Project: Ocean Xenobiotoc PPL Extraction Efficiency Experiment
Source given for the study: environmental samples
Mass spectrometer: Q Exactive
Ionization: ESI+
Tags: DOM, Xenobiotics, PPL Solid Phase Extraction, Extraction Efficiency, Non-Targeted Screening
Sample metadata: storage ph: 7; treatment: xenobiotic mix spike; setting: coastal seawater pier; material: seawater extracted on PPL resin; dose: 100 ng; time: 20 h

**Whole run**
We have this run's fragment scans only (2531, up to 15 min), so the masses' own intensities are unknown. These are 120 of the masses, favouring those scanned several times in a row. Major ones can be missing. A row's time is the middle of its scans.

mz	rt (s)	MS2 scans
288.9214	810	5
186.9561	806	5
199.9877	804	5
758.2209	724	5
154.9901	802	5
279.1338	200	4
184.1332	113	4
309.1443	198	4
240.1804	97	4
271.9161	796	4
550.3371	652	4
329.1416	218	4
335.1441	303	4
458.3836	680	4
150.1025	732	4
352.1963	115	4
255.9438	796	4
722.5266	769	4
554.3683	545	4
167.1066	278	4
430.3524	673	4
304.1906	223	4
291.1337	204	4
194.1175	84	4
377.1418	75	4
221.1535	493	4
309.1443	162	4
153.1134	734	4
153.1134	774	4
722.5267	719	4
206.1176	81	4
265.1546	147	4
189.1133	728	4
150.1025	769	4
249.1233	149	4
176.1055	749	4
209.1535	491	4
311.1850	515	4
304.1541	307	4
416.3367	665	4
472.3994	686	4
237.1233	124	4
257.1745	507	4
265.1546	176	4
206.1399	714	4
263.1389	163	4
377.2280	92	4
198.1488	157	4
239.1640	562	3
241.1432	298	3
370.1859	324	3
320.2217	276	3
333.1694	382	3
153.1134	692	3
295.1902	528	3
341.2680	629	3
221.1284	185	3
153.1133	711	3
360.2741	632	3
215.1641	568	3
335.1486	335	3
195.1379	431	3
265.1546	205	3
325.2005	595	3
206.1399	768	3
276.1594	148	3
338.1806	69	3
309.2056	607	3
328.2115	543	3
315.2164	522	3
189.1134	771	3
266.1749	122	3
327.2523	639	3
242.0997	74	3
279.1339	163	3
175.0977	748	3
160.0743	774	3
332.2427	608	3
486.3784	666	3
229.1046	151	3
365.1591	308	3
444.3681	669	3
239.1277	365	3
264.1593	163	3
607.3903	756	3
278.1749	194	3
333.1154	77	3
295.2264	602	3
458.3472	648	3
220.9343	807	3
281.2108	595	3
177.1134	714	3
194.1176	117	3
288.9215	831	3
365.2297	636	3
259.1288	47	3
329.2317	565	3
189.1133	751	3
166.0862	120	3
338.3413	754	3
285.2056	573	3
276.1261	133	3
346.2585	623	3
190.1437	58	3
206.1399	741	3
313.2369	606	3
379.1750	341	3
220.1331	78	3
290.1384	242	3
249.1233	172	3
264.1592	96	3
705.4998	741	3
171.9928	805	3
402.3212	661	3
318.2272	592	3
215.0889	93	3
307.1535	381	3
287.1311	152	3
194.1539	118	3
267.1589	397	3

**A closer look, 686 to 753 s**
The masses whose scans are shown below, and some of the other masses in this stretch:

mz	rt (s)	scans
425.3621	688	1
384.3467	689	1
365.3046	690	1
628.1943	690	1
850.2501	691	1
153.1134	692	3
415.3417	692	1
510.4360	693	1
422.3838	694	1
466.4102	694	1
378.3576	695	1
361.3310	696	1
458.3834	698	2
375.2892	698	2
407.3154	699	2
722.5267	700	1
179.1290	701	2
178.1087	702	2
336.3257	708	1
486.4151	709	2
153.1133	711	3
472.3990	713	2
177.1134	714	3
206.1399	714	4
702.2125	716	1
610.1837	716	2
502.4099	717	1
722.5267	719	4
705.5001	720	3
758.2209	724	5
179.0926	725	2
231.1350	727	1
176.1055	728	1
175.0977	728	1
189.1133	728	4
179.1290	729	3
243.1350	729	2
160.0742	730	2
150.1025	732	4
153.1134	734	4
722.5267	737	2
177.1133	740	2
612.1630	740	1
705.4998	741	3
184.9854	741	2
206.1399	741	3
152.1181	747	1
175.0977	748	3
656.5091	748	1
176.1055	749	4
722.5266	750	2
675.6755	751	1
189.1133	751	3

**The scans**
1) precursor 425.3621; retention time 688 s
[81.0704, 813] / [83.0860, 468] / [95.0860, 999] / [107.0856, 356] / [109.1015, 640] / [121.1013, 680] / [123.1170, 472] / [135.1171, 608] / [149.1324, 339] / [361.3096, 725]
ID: Tentatively dimethyl tetracos-12-enedioate, COC(=O)CCCCCCCCCCC=CCCCCCCCCCCC(=O)OC or a related isomer (C26H48O4, [M+H]+). Estimated probability 0.51. Likely class: Fatty Acyls.
Fragment ions: 81.0704 = C6H9+; 83.0860 = C6H11+; 95.0860 = C7H11+; 107.0856 = C8H11+; 109.1015 = C8H13+; 123.1170 = C9H15+; 135.1171 = C10H15+; 149.1324 = C11H17+
Possible structures for C26H48O4 [M+H]+ (probability): dimethyl tetracos-12-enedioate, COC(=O)CCCCCCCCCCC=CCCCCCCCCCCC(=O)OC 35%; other 65%

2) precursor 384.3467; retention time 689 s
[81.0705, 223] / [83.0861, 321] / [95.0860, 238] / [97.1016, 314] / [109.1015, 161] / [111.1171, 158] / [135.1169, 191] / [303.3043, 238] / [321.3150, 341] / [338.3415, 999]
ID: Ion C23H46NO3+, likely [M+H]+ of C23H45NO3; structure open. Estimated probability 0.98.
Fragment ions: 81.0705 = C6H9+; 83.0861 = C6H11+; 95.0860 = C7H11+; 97.1016 = C7H13+; 109.1015 = C8H13+; 111.1171 = C8H15+; 135.1169 = C10H15+; 321.3150 = C22H41O+ loss of CH5NO2
Possible structures for C23H45NO3 [M+H]+ (probability): 23-amino-23-oxotricosanoic acid, NC(=O)CCCCCCCCCCCCCCCCCCCCCC(=O)O 14%; other 86%

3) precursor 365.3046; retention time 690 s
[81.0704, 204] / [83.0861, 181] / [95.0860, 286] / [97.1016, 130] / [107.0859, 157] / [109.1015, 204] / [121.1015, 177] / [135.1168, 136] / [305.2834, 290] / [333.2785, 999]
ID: Ion formula C23H41O3+; adduct and structure open. Estimated probability 1.00.
Fragment ions: 81.0704 = C6H9+; 83.0861 = C6H11+; 95.0860 = C7H11+; 97.1016 = C7H13+; 107.0859 = C8H11+; 109.1015 = C8H13+; 135.1168 = C10H15+

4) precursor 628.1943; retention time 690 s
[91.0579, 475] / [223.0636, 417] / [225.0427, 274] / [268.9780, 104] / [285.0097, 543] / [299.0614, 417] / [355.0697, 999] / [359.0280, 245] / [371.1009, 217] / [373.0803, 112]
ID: Reads as siloxane background ion. Estimated probability 0.95.

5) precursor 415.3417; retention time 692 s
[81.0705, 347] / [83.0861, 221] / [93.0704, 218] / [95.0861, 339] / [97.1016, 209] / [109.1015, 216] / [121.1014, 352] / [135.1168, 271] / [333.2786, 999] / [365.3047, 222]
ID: Ion C24H47O5+, likely [M+H]+ of C24H46O5; structure open. Estimated probability 0.98.
Fragment ions: 81.0705 = C6H9+; 83.0861 = C6H11+; 93.0704 = C7H9+; 95.0861 = C7H11+; 97.1016 = C7H13+; 109.1015 = C8H13+; 135.1168 = C10H15+

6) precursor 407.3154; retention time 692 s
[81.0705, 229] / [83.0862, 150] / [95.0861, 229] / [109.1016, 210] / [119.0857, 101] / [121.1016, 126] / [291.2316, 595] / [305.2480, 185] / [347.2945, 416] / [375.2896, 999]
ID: Best ion formula, uncertain: C25H43O4+. Estimated probability 0.90.
Fragment ions: 81.0705 = C6H9+; 83.0862 = C6H11+; 95.0861 = C7H11+; 109.1016 = C8H13+; 119.0857 = C9H11+; 291.2316 = C19H31O2+; 305.2480 = C20H33O2+; 347.2945 = C23H39O2+ loss of C2H4O2; 375.2896 = C24H39O3+ loss of CH4O

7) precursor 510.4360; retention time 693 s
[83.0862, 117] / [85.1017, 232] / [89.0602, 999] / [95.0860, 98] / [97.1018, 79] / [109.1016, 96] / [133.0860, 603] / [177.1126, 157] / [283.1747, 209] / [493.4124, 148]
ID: Tentatively CCCCCCCCCCCCCCCOCCOCCOCCOCCOCCOCCO or a related isomer (C27H56O7, [M+NH4]+). Estimated probability 0.51.
Fragment ions: 83.0862 = C6H11+; 85.1017 = C6H13+; 95.0860 = C7H11+; 97.1018 = C7H13+; 109.1016 = C8H13+; 493.4124 = C27H57O7+ loss of NH3

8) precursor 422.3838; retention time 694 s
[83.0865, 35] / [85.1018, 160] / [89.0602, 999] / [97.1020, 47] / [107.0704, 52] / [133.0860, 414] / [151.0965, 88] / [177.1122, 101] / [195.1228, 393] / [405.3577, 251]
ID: Tentatively 2-[2-[2-(2-pentadecoxyethoxy)ethoxy]ethoxy]ethanol, CCCCCCCCCCCCCCCOCCOCCOCCOCCO or a related isomer (C23H48O5, [M+NH4]+). Estimated probability 0.52.
Fragment ions: 85.1018 = C6H13+; 97.1020 = C7H13+; 107.0704 = C4H11O3+; 151.0965 = C6H15O4+; 195.1228 = C8H19O5+; 405.3577 = C23H49O5+ loss of NH3

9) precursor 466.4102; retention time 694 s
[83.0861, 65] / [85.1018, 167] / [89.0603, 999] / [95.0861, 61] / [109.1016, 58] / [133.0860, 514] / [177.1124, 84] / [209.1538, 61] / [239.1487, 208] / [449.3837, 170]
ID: Tentatively CCCCCCCCCCCCCCCOCCOCCOCCOCCOCCO or a related isomer (C25H52O6, [M+NH4]+). Estimated probability 0.52.
Fragment ions: 83.0861 = C6H11+; 85.1018 = C6H13+; 95.0861 = C7H11+; 109.1016 = C8H13+; 209.1538 = C13H21O2+; 239.1487 = C10H23O6+; 449.3837 = C25H53O6+ loss of NH3

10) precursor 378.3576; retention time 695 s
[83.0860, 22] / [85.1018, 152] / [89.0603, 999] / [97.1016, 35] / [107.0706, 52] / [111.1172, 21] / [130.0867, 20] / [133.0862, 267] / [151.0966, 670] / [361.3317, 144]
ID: Tentatively 2-[2-(2-pentadecoxyethoxy)ethoxy]ethanol, CCCCCCCCCCCCCCCOCCOCCOCCO or a related isomer (C21H44O4, [M+NH4]+). Estimated probability 0.66.
Fragment ions: 85.1018 = C6H13+; 107.0706 = C4H11O3+; 151.0966 = C6H15O4+; 361.3317 = C21H45O4+ loss of NH3

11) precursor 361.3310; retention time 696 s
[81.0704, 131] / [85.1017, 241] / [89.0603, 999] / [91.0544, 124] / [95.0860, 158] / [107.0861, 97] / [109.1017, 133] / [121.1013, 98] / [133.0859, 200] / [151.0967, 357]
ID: Elutes with scan 10, and together they fit one molecule, C21H44O4, as [M+NH4]+ there and [M+H]+ here. Likely 2-[2-(2-pentadecoxyethoxy)ethoxy]ethanol, CCCCCCCCCCCCCCCOCCOCCOCCO or a close isomer (C21H44O4, [M+H]+). Estimated probability 0.70.
Fragment ions: 81.0704 = C6H9+; 85.1017 = C6H13+; 91.0544 = C7H7+; 95.0860 = C7H11+; 107.0861 = C8H11+; 109.1017 = C8H13+; 151.0967 = C6H15O4+

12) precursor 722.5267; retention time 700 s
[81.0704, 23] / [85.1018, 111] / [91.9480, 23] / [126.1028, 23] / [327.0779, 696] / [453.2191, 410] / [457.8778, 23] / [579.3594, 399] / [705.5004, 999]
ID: Best ion formula, uncertain: C45H73NO4P+. Estimated probability 0.51.
Fragment ions: 85.1018 = C6H13+; 327.0779 = C18H16O4P+; 453.2191 = C27H34O4P+; 705.5004 = C45H70O4P+ loss of NH3
Possible structures for C45H69O4P [M+NH4]+ (probability): tris(4-nonylphenyl) phosphate, CCCCCCCCCc1ccc(OP(=O)(Oc2ccc(CCCCCCCCC)cc2)Oc2ccc(CCCCCCCCC)cc2)cc1 20%; tris(2-nonylphenyl) phosphate, CCCCCCCCCc1ccccc1OP(=O)(Oc1ccccc1CCCCCCCCC)Oc1ccccc1CCCCCCCCC 5%; (3-nonylphenyl) bis(4-nonylphenyl) phosphate, CCCCCCCCCc1ccc(OP(=O)(Oc2ccc(CCCCCCCCC)cc2)Oc2cccc(CCCCCCCCC)c2)cc1 3%; CC(C)CCCCCCc1ccc(OP(=O)(Oc2ccc(CCCCCCC(C)C)cc2)Oc2ccc(CCCCCCC(C)C)cc2)cc1 (in silico) 3%; other 69%

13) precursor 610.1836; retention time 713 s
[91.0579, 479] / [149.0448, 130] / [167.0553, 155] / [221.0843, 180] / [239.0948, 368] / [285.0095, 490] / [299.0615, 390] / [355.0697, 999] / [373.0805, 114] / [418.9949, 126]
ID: Reads as siloxane background ion. Estimated probability 0.95.

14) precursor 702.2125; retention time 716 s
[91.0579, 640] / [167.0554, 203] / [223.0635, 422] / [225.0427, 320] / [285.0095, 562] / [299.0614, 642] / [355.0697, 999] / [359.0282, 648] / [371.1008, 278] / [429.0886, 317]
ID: Reads as siloxane background ion. Estimated probability 0.95.

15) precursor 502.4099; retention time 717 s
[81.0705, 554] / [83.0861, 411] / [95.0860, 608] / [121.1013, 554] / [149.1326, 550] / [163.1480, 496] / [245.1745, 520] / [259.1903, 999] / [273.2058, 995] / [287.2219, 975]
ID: Ion C28H56NO6+, likely [M+NH4]+ of C28H52O6; structure open. Estimated probability 0.89.
Fragment ions: 81.0705 = C6H9+; 83.0861 = C6H11+; 95.0860 = C7H11+; 149.1326 = C11H17+; 163.1480 = C12H19+; 245.1745 = C13H25O4+; 259.1903 = C14H27O4+; 273.2058 = C15H29O4+; 287.2219 = C16H31O4+

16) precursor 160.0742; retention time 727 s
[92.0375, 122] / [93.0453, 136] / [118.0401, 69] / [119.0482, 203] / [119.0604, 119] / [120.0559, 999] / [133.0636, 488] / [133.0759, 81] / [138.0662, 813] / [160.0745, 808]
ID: Losses from the precursor: HCN to 133.0636. Fragments with one fitting formula: 120.0559 C6H6N3+, 119.0604 C7H7N2+, 118.0401 C6H4N3+, 93.0453 C5H5N2+. No confident formula. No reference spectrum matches.

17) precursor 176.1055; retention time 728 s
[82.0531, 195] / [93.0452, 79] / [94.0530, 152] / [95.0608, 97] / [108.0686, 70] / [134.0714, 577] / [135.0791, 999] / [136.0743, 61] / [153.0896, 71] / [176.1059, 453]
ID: Fragments with one fitting formula: 134.0714 C7H8N3+. No confident formula. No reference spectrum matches.

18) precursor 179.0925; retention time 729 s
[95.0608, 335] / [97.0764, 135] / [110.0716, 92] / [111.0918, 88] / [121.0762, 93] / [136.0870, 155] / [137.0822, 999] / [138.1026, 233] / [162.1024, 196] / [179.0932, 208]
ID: Ion C8H11N4O+, likely [M+H]+ of C8H10N4O; structure open. Estimated probability 0.81.
Fragment ions: 95.0608 = C5H7N2+ loss of C3H4N2O; 97.0764 = C5H9N2+ loss of C3H2N2O; 110.0716 = C5H8N3+ loss of C3H3NO; 111.0918 = C6H11N2+ loss of C2N2O; 121.0762 = C7H9N2+ loss of CH2N2O; 136.0870 = C7H10N3+ loss of HNCO; 137.0822 = C6H9N4+ loss of C2H2O; 179.0932 = C8H11N4O+ (precursor)

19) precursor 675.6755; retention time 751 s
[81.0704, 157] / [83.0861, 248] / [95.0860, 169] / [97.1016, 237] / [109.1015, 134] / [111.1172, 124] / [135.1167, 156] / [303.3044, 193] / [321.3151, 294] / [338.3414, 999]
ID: Ion formula C44H87N2O2+; adduct and structure open. Estimated probability 0.99. Likely class: Fatty Acyls.
Fragment ions: 81.0704 = C6H9+; 83.0861 = C6H11+; 95.0860 = C7H11+; 97.1016 = C7H13+; 109.1015 = C8H13+; 111.1172 = C8H15+; 135.1167 = C10H15+; 303.3044 = C22H39+; 321.3151 = C22H41O+

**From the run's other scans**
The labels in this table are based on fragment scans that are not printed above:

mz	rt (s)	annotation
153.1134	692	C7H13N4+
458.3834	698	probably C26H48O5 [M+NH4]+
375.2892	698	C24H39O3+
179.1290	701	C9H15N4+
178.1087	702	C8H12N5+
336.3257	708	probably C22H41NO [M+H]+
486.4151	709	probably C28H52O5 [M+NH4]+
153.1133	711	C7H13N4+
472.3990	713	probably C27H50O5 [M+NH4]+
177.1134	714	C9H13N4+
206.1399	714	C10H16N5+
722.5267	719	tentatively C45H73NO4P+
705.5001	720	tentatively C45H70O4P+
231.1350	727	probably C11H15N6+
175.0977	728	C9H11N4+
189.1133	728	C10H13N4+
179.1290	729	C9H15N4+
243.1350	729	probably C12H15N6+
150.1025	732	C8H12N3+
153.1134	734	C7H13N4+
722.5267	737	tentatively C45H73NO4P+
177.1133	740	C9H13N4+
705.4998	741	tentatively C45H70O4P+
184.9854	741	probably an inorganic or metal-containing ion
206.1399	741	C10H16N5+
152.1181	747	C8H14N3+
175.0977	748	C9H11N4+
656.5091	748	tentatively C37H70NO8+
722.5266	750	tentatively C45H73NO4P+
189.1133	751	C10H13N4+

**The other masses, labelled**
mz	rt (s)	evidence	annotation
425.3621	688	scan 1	tentatively dimethyl tetracos-12-enedioate or an isomer, C26H48O4 [M+H]+
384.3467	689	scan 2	probably C23H45NO3 [M+H]+
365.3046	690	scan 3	C23H41O3+
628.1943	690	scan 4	probably a siloxane background ion
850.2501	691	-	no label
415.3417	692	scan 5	probably C24H46O5 [M+H]+
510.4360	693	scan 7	tentatively CCCCCCCCCCCCCCCOCCOCCOCCOCCOCCOCCO or an isomer, C27H56O7 [M+NH4]+, usually a lab contaminant
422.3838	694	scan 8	tentatively 2-[2-[2-(2-pentadecoxyethoxy)ethoxy]ethoxy]ethanol or an isomer, C23H48O5 [M+NH4]+, usually a lab contaminant
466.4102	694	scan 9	tentatively CCCCCCCCCCCCCCCOCCOCCOCCOCCOCCO or an isomer, C25H52O6 [M+NH4]+, usually a lab contaminant
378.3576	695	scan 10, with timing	probably [M+NH4]+ of the molecule that gives 361.3310 (likely 2-[2-(2-pentadecoxyethoxy)ethoxy]ethanol or an isomer), usually a lab contaminant
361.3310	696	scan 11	likely 2-[2-(2-pentadecoxyethoxy)ethoxy]ethanol or an isomer, C21H44O4 [M+H]+, usually a lab contaminant
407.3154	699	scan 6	tentatively C25H43O4+
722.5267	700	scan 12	tentatively C45H73NO4P+
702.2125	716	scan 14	probably a siloxane background ion
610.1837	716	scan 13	probably a siloxane background ion
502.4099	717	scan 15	probably C28H52O6 [M+NH4]+
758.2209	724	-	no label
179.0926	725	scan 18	probably C8H10N4O [M+H]+
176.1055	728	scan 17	no label
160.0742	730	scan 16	no label
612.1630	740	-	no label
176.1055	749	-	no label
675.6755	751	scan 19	C44H87N2O2+

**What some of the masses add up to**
- At 696 s, 2 masses probably come from one molecule, likely 2-[2-(2-pentadecoxyethoxy)ethoxy]ethanol or an isomer (C21H44O4), usually a lab contaminant: 361.3310 [M+H]+ and 378.3576 [M+NH4]+.